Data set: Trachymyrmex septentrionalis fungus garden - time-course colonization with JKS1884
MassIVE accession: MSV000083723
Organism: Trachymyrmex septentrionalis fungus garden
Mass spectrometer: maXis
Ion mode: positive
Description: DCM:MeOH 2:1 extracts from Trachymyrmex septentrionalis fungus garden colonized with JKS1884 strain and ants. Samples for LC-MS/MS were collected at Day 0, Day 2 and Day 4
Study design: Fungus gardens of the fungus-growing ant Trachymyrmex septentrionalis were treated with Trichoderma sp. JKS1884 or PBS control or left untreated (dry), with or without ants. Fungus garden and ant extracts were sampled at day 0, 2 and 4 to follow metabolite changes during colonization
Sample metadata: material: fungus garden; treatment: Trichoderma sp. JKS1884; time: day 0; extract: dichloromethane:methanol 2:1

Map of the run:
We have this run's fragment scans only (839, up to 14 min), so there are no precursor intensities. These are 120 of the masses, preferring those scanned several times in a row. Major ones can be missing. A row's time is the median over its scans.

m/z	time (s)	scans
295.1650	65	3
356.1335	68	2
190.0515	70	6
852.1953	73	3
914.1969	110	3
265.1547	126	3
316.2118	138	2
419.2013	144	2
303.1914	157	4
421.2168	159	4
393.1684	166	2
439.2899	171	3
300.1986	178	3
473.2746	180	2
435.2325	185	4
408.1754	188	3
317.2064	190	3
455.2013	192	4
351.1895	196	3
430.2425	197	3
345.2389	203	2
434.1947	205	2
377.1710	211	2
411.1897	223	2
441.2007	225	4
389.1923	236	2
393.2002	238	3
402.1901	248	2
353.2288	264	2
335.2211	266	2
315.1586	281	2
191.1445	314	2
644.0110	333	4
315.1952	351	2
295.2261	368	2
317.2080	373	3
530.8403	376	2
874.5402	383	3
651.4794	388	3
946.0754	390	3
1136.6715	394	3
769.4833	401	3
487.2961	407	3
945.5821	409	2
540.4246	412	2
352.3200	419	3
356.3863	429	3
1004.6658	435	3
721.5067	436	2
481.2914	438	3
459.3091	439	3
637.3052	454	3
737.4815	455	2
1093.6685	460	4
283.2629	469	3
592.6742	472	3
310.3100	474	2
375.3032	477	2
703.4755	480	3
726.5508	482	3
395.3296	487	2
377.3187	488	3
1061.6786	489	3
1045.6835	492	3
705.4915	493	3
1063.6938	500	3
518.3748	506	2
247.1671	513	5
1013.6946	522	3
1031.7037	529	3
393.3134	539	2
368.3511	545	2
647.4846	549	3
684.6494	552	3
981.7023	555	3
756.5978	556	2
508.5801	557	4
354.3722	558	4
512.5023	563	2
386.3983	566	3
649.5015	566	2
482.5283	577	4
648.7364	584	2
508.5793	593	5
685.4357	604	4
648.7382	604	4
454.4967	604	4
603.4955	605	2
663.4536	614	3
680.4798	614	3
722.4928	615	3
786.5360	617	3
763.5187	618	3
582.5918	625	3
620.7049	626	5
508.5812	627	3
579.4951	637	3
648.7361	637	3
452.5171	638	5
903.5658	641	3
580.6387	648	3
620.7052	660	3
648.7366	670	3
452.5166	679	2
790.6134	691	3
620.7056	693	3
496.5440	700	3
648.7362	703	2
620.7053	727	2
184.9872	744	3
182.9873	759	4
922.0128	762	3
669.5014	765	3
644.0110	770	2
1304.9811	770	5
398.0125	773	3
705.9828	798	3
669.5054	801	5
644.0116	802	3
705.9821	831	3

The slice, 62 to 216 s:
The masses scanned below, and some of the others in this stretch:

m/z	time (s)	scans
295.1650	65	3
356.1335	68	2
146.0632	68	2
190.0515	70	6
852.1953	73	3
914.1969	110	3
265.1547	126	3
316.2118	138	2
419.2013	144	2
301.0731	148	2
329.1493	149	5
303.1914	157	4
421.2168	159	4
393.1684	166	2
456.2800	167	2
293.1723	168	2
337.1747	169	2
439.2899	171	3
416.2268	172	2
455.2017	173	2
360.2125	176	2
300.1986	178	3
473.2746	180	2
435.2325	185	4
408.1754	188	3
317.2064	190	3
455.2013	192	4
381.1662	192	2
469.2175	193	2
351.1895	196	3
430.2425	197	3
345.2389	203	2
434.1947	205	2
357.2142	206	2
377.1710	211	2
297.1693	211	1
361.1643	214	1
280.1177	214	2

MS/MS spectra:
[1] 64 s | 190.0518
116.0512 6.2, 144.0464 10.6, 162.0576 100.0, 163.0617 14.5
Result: The ion is C7H12NO3S+. This scan alone may not settle the call.

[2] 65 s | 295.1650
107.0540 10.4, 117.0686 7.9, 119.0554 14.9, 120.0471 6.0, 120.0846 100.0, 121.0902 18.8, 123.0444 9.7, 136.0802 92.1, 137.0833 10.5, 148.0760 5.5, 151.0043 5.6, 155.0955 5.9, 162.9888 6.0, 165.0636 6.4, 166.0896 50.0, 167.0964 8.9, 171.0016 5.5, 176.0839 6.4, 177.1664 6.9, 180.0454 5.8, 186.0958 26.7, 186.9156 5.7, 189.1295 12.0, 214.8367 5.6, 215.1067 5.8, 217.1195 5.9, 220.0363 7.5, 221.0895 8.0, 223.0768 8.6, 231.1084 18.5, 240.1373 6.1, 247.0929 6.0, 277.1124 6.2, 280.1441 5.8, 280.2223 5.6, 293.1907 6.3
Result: Tentative composition C15H23N2O4+. Much of the strong signal is not assigned to this ion.

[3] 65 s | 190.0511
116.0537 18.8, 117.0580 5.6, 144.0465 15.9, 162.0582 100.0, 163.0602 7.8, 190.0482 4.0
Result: Mass differences fit CO to 162.0582, CH2O2 to 144.0465.

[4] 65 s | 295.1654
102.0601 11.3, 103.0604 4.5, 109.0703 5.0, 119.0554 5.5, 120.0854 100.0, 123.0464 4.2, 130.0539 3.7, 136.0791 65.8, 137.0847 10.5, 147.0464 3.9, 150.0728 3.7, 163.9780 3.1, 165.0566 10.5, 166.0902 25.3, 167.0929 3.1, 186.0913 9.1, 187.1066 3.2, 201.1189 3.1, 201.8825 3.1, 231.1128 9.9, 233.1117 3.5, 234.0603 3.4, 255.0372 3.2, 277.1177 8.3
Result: C15H23N2O4+; most likely C15H22N2O4 as [M+H]+. No structure assigned. Much of the strong signal is not assigned to this ion.

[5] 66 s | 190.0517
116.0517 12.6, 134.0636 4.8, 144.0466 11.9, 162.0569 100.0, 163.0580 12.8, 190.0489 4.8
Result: The ion is C7H12NO3S+. This scan alone may not settle the call.

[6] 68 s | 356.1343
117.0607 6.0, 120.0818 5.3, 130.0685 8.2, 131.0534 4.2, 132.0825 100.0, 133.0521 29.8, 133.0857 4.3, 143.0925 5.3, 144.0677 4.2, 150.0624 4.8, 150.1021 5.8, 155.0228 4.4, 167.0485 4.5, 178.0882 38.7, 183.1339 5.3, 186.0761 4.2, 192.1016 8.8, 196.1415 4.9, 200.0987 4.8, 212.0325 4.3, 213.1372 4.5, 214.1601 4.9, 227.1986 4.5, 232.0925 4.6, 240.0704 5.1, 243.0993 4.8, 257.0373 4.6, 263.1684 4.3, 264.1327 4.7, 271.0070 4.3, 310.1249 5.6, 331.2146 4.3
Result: Tentatively O=[N+]([O-])c1ccc(NN=C2CCCCC2c2ccccn2)c([N+](=O)[O-])c1 (C17H17N5O4, [M+H]+). (p = 0.68).
Candidates for C17H17N5O4 [M+H]+, with the chance of each: O=[N+]([O-])c1ccc(NN=C2CCCCC2c2ccccn2)c([N+](=O)[O-])c1 (0.68); other (0.32)
Peak assignments: 186.0761 C8H12NO4+; 178.0882 C10H12NO2+; 143.0925 C5H11N4O+; 133.0521 C6H5N4+; 132.0825 C9H10N+; 120.0818 C8H10N+

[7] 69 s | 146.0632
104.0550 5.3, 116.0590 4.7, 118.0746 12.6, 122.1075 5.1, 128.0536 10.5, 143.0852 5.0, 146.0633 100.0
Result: C6H12NOS+; most likely C6H11NOS as [M+H]+. No structure assigned.

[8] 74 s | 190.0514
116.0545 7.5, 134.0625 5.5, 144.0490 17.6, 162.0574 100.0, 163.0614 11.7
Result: Tentative composition C7H12NO3S+. The call may need more than this one scan.

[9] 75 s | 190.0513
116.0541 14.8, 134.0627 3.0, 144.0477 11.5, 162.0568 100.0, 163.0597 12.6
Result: Mass differences fit CO to 162.0568, CH2O2 to 144.0477.

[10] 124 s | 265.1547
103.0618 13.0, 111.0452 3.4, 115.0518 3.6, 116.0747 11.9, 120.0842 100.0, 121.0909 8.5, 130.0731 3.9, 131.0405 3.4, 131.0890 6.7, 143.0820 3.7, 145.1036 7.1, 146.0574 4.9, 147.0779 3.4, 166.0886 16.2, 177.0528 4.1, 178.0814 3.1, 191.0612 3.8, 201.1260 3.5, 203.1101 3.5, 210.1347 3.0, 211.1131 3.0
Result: Tentative composition C14H21N2O3+. This scan alone may not settle the call. Much of the strong signal is not assigned to this ion.

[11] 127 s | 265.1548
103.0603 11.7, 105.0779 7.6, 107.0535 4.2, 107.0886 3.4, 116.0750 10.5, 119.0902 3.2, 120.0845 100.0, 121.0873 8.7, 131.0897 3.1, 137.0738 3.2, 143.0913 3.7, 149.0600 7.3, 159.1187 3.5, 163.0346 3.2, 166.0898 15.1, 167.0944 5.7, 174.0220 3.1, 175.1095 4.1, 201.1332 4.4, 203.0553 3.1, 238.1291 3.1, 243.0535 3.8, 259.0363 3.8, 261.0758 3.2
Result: C14H21N2O3+; most likely C14H20N2O3 as [M+H]+. No structure assigned. Much of the strong signal is not assigned to this ion.

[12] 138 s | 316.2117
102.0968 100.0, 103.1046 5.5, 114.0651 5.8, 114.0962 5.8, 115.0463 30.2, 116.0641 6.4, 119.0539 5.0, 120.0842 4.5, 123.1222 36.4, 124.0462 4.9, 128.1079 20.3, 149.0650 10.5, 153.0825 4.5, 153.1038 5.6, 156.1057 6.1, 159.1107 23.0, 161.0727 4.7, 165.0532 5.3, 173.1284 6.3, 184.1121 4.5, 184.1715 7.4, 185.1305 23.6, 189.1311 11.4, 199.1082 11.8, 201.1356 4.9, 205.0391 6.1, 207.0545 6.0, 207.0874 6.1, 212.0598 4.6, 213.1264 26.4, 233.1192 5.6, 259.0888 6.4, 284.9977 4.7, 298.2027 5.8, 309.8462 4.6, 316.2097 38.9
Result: The ion is C16H30NO5+. This scan alone may not settle the call. Much of the strong signal is not assigned to this ion.

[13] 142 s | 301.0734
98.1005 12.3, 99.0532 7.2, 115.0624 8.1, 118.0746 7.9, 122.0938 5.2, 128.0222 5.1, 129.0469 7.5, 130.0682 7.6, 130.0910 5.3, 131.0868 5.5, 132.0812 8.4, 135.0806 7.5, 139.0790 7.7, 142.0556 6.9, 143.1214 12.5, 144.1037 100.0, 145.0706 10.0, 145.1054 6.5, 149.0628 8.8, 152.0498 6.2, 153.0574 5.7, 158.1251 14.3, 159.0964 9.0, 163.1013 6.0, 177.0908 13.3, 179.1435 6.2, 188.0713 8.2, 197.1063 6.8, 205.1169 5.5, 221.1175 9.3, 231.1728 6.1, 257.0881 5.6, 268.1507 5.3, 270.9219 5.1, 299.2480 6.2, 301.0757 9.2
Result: Fragments with one fitting formula: 144.1037 C7H14NO2+, 132.0812 C9H10N+, 131.0868 C10H11+.

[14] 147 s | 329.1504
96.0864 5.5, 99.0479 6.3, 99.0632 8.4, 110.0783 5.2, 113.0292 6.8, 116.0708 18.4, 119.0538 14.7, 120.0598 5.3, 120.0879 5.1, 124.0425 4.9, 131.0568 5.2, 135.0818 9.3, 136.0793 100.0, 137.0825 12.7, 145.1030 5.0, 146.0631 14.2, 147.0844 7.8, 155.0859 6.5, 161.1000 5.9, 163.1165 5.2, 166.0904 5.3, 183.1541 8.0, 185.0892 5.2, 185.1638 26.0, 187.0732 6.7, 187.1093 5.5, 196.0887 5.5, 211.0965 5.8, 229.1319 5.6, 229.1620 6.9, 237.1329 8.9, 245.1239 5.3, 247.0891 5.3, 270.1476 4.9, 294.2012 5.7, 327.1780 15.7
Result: Tentative composition C18H21N2O4+. Much of the strong signal is not assigned to this ion.

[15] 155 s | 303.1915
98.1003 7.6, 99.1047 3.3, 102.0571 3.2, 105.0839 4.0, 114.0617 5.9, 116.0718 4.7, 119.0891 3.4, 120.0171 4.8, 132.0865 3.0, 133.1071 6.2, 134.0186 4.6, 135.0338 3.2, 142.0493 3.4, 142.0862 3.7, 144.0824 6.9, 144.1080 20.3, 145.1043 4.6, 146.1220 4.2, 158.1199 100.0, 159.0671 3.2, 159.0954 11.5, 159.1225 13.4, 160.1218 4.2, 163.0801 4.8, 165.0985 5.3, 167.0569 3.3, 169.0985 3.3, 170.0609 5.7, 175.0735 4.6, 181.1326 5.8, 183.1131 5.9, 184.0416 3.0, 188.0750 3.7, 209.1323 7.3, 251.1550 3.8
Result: Tentative composition C14H27N2O5+. This scan alone may not settle the call. Much of the strong signal is not assigned to this ion.

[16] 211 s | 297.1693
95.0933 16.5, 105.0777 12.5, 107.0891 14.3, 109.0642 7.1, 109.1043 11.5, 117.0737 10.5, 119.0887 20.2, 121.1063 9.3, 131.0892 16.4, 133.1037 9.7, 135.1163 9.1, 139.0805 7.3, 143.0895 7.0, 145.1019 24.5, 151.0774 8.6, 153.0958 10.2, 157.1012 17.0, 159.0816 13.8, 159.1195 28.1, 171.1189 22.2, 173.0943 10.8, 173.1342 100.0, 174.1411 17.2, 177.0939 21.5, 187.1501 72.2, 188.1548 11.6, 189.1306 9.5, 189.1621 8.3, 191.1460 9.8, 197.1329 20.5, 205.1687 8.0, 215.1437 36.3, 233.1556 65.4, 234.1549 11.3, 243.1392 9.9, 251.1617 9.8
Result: C16H25O5+; most likely C16H24O5 as [M+H]+. No structure assigned. (p = 0.96).
Candidates for C16H24O5 [M+H]+, with the chance of each: Asperolide C, CC1(C(=O)O)CCCC2(C)C3CC(=O)OC3(CO)CCC12 (0.07); C=C1C(O)CC2C(C)(C(=O)O)CCCC2(C)C1CC(=O)O (0.04); other (0.89)
Peak assignments: 243.1392 C16H19O2+ loss of 3 H2O; 233.1556 C15H21O2+ loss of CH2O2 + H2O; 215.1437 C15H19O+; 197.1329 C15H17+; 187.1501 C14H19+; 174.1411 C13H18+•; 173.1342 C13H17+; 159.0816 C11H11O+; 157.1012 C12H13+; 145.1019 C11H13+

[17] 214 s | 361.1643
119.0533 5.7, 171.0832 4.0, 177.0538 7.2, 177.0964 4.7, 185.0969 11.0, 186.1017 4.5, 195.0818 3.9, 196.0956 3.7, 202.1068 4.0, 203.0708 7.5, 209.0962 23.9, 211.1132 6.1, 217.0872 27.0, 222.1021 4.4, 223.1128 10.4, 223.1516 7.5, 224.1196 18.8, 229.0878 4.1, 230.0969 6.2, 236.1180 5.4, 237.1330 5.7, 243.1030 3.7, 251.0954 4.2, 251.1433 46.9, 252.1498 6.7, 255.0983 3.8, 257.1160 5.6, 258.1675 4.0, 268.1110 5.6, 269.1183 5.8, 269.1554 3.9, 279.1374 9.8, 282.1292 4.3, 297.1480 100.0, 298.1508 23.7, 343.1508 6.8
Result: C20H25O6+; most likely C20H24O6 as [M+H]+. No structure assigned. (p = 0.94).
Peak assignments: 297.1480 C19H21O3+ loss of CH2O2 + H2O; 269.1183 C17H17O3+ loss of C3H8O3; 251.1433 C18H19O+; 229.0878 C14H13O3+; 224.1196 C16H16O+•; 223.1128 C16H15O+; 217.0872 C13H13O3+; 211.1132 C15H15O+; 209.0962 C15H13O+; 203.0708 C12H11O3+; 185.0969 C13H13O+

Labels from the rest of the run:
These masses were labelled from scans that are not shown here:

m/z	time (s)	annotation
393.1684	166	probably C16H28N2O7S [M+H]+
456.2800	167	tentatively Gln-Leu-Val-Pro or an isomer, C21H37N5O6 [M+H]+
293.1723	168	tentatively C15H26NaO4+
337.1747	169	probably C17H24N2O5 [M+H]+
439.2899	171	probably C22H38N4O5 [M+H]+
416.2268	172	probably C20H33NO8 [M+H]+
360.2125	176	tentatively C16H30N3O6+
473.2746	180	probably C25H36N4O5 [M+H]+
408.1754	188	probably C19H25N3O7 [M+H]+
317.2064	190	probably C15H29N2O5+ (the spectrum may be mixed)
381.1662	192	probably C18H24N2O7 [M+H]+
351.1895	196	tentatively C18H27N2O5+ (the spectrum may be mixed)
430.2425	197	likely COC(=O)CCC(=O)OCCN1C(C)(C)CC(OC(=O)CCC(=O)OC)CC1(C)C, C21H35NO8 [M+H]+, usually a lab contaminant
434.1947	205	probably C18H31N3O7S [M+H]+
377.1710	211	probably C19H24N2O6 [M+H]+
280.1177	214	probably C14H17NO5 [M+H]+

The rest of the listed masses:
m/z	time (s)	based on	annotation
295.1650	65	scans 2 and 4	probably C15H22N2O4 [M+H]+ (the spectrum may be mixed)
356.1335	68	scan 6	tentatively O=[N+]([O-])c1ccc(NN=C2CCCCC2c2ccccn2)c([N+](=O)[O-])c1, C17H17N5O4 [M+H]+
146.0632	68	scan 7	probably C6H11NOS [M+H]+
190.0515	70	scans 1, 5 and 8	probably C7H12NO3S+
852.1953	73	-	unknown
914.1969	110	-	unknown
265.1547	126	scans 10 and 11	probably C14H20N2O3 [M+H]+ (the spectrum may be mixed)
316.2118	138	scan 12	probably C16H30NO5+ (the spectrum may be mixed)
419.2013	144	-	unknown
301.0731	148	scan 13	unknown
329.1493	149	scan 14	tentatively C18H21N2O4+ (the spectrum may be mixed)
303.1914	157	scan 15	tentatively C14H27N2O5+ (the spectrum may be mixed)
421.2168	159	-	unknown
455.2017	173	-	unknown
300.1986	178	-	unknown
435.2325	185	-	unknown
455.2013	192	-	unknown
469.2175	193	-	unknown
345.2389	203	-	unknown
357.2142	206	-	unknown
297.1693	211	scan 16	probably C16H24O5 [M+H]+
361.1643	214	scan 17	probably C20H24O6 [M+H]+